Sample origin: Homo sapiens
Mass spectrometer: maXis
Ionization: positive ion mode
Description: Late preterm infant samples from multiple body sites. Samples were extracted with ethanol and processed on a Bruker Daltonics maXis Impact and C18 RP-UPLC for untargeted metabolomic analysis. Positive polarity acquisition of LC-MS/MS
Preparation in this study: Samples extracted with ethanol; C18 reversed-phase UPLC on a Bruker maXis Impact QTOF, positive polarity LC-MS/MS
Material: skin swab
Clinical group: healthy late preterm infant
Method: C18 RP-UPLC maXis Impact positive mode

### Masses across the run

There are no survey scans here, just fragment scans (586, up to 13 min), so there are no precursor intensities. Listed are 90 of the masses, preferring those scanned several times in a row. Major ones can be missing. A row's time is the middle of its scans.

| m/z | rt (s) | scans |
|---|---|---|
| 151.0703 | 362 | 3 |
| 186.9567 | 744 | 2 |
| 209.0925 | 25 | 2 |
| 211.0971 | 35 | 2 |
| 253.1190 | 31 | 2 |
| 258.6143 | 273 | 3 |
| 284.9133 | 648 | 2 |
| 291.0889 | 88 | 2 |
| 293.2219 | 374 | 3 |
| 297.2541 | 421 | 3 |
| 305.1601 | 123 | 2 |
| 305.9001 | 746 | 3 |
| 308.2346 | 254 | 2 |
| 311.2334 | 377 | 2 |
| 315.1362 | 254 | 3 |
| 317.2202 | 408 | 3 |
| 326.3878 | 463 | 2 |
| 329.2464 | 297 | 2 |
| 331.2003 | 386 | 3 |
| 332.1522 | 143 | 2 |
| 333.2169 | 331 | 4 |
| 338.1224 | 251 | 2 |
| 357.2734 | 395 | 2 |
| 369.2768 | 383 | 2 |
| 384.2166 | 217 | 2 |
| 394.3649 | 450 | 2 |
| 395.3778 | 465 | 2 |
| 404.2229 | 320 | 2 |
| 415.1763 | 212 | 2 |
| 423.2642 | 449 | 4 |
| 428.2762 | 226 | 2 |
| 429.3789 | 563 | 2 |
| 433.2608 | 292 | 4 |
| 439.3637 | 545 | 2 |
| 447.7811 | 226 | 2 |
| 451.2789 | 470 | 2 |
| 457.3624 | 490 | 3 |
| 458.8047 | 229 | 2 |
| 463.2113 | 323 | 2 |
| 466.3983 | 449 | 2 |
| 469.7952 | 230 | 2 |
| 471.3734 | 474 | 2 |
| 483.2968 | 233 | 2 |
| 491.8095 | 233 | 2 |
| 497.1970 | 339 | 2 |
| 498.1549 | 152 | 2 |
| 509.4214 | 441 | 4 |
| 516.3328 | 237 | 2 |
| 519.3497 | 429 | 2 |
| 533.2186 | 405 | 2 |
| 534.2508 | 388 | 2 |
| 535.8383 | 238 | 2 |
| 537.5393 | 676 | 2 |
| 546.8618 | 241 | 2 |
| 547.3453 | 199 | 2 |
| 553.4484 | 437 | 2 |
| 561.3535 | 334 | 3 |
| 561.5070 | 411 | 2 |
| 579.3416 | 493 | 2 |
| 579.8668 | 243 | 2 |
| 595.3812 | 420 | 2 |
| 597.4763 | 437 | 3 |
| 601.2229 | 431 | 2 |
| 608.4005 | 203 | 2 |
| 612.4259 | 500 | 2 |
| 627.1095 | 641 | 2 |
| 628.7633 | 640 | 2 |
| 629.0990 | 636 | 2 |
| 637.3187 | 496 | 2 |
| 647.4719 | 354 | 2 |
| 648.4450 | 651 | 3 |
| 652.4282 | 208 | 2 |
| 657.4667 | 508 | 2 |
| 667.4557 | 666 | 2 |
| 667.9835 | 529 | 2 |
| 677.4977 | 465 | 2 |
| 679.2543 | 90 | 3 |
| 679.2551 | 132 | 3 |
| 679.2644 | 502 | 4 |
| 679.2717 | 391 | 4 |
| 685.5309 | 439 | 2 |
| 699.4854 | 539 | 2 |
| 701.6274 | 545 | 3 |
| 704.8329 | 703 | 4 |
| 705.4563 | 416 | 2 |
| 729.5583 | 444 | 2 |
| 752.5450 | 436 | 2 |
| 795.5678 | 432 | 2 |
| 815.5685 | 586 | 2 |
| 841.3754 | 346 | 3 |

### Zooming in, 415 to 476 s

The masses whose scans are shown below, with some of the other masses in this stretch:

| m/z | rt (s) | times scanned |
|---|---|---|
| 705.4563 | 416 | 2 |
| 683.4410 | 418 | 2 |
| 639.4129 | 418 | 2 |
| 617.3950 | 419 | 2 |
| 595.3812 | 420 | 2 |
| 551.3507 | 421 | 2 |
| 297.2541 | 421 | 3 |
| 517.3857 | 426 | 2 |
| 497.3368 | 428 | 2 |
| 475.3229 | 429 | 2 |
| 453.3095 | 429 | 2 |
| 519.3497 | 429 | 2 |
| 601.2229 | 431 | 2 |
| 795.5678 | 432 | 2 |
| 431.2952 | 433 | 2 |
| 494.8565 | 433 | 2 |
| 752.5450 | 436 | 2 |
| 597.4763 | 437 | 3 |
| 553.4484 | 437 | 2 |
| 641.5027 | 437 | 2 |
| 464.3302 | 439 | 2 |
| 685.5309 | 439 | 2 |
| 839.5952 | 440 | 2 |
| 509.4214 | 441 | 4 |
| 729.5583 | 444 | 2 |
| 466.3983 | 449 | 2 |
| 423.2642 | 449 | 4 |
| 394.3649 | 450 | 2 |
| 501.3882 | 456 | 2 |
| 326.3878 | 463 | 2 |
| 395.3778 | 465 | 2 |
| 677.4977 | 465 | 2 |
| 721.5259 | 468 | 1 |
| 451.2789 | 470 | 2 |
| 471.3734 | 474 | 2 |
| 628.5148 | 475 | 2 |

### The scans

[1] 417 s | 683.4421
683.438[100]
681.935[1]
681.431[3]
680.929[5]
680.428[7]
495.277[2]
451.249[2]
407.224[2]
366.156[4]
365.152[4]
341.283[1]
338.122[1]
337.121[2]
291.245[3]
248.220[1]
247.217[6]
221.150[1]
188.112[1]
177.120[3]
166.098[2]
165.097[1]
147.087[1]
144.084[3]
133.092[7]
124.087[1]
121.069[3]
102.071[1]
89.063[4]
Ion formula probably C35H64NaO11+. This scan alone may not settle the call.

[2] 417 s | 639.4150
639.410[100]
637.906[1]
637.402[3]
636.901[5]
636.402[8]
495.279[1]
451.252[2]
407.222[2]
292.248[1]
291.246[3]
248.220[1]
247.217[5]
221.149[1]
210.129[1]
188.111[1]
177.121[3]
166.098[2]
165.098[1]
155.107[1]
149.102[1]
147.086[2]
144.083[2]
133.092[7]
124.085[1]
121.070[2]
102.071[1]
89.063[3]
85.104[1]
Ion formula probably C33H60NaO10+. This scan alone may not settle the call.

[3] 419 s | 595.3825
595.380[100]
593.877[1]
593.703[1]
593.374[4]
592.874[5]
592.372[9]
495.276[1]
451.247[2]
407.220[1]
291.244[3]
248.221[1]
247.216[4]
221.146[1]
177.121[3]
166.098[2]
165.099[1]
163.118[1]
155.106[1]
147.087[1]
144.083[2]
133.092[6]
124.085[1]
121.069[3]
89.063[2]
Ion formula probably C31H56NaO9+. This scan alone may not settle the call.

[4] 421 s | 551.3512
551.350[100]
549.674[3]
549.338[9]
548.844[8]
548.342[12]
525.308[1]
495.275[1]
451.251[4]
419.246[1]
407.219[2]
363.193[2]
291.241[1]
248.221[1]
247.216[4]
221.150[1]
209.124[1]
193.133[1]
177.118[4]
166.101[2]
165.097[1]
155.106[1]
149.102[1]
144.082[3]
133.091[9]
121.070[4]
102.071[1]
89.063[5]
Ion formula probably C29H52NaO8+. Another ion of the same compound would help confirm this.

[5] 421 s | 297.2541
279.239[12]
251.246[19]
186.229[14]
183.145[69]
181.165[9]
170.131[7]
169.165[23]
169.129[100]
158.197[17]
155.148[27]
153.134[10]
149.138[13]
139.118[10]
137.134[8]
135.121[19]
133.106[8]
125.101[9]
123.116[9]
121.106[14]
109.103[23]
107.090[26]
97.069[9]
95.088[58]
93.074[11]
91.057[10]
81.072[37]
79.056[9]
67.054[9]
By mass alone: 137.134 C10H17+, 109.103 C8H13+, 79.056 C6H7+.

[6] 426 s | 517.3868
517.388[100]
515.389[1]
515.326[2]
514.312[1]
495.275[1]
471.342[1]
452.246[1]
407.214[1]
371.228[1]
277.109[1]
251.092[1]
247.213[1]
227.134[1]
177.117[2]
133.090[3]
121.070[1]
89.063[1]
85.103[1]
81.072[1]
Precursor loses C2H6O to 471.342. By mass alone: 85.103 C6H13+, 81.072 C6H9+.

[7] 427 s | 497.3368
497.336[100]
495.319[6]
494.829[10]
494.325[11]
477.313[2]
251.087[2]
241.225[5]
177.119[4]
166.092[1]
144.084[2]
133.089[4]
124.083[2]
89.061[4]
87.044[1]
By mass alone: 89.061 C4H9O2+, 87.044 C4H7O2+.

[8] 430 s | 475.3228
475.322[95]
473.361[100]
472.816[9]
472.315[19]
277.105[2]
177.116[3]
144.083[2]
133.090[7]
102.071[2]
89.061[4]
Ion formula probably C27H43N2O5+. This spectrum alone may not be enough to confirm it. Much of the strong signal is not assigned to this ion.

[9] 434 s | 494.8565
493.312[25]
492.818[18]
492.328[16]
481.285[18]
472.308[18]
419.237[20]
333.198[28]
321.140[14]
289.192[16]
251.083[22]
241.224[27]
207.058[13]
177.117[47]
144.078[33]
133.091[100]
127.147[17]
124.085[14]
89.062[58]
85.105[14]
By mass alone: 127.147 C9H19+, 89.062 C4H9O2+.

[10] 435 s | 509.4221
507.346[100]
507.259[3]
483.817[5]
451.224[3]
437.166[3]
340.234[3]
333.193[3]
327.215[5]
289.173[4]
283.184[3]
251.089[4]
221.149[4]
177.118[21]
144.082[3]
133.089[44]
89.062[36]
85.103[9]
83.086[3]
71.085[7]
By mass alone: 85.103 C6H13+, 71.085 C5H11+.

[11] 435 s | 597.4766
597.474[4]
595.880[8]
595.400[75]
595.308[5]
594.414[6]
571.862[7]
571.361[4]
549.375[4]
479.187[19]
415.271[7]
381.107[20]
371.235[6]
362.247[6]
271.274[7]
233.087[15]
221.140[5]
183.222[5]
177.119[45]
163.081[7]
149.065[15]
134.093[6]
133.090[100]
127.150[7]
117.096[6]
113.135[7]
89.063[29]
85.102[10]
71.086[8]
By mass alone: 127.150 C9H19+, 85.102 C6H13+, 71.086 C5H11+.

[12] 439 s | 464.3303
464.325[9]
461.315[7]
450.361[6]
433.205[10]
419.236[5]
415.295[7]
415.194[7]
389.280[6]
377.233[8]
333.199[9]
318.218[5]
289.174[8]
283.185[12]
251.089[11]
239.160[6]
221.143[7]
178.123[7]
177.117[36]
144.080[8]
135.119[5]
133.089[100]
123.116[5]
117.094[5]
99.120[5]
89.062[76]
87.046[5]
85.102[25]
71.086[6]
By mass alone: 135.119 C10H15+, 87.046 C4H7O2+, 85.102 C6H13+, 71.086 C5H11+.

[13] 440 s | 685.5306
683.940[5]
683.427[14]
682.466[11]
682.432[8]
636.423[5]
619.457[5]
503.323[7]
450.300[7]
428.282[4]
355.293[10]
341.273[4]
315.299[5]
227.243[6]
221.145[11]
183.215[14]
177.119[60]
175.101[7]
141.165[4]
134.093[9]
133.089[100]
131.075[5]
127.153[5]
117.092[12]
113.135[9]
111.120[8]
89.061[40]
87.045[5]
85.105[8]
By mass alone: 89.061 C4H9O2+, 87.045 C4H7O2+.

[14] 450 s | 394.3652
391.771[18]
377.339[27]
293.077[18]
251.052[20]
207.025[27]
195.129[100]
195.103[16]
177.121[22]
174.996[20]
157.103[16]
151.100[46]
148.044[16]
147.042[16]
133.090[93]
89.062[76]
Precursor loses NH3 to 377.339. By mass alone: 89.062 C4H9O2+.

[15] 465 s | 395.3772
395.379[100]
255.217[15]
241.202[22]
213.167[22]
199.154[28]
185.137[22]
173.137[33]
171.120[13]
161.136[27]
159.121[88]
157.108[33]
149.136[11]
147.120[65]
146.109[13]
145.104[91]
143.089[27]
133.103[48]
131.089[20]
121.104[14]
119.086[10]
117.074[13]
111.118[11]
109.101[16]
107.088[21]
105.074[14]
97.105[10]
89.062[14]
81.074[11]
By mass alone: 111.118 C8H15+.

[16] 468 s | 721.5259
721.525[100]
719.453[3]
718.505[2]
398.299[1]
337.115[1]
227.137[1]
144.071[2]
Ion formula probably C40H74NaO9+. Another ion of the same compound would help confirm this.

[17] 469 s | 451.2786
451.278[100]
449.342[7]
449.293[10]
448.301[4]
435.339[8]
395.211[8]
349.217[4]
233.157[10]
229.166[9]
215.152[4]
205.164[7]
Ion formula probably C27H40NaO4+. Another ion of the same compound would help confirm this.

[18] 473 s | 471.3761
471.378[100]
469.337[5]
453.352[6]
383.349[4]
Ion formula probably C29H52NaO3+. Another ion of the same compound would help confirm this.

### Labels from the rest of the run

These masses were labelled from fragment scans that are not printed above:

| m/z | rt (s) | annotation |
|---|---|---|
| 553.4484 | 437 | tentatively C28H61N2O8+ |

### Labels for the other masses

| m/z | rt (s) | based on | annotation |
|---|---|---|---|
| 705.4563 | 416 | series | probably a PEG-type polymer or detergent, in a series 44.026 Da apart in neutral mass |
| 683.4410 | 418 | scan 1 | tentatively C35H64NaO11+, in a PEG-type series, so probably a contaminant |
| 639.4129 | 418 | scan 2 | tentatively C33H60NaO10+ |
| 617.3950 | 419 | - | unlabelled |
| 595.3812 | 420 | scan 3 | tentatively C31H56NaO9+ |
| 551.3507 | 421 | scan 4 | tentatively C29H52NaO8+ |
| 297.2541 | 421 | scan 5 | unlabelled |
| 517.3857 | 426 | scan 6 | unlabelled |
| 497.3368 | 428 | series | probably a PEG-type polymer or detergent, in a series 44.026 Da apart in neutral mass |
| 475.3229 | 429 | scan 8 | tentatively C27H43N2O5+ (the spectrum may be mixed) |
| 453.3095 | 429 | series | probably a PEG-type polymer or detergent, in a series 44.026 Da apart in neutral mass |
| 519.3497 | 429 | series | probably a PEG-type polymer or detergent, in a series 44.026 Da apart in neutral mass |
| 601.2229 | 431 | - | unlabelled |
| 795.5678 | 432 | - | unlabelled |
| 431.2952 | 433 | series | probably a PEG-type polymer or detergent, in a series 44.026 Da apart in neutral mass |
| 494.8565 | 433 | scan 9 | unlabelled |
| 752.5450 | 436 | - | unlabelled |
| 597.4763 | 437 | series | probably a PEG-type polymer or detergent, in a series 44.026 Da apart in neutral mass |
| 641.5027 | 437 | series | probably a PEG-type polymer or detergent, in a series 44.026 Da apart in neutral mass |
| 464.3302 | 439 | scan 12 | unlabelled |
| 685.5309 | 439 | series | probably a PEG-type polymer or detergent, in a series 44.026 Da apart in neutral mass |
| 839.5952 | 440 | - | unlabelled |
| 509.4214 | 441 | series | probably a PEG-type polymer or detergent, in a series 44.026 Da apart in neutral mass |
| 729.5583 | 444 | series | probably a PEG-type polymer or detergent, in a series 44.026 Da apart in neutral mass |
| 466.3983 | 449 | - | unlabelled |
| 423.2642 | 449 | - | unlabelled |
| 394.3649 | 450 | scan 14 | unlabelled |
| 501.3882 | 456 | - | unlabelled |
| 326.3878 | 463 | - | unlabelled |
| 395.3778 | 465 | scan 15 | unlabelled |
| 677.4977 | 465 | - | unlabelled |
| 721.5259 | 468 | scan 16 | tentatively C40H74NaO9+ |
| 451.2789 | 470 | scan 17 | tentatively C27H40NaO4+ |
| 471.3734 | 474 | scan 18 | tentatively C29H52NaO3+ |
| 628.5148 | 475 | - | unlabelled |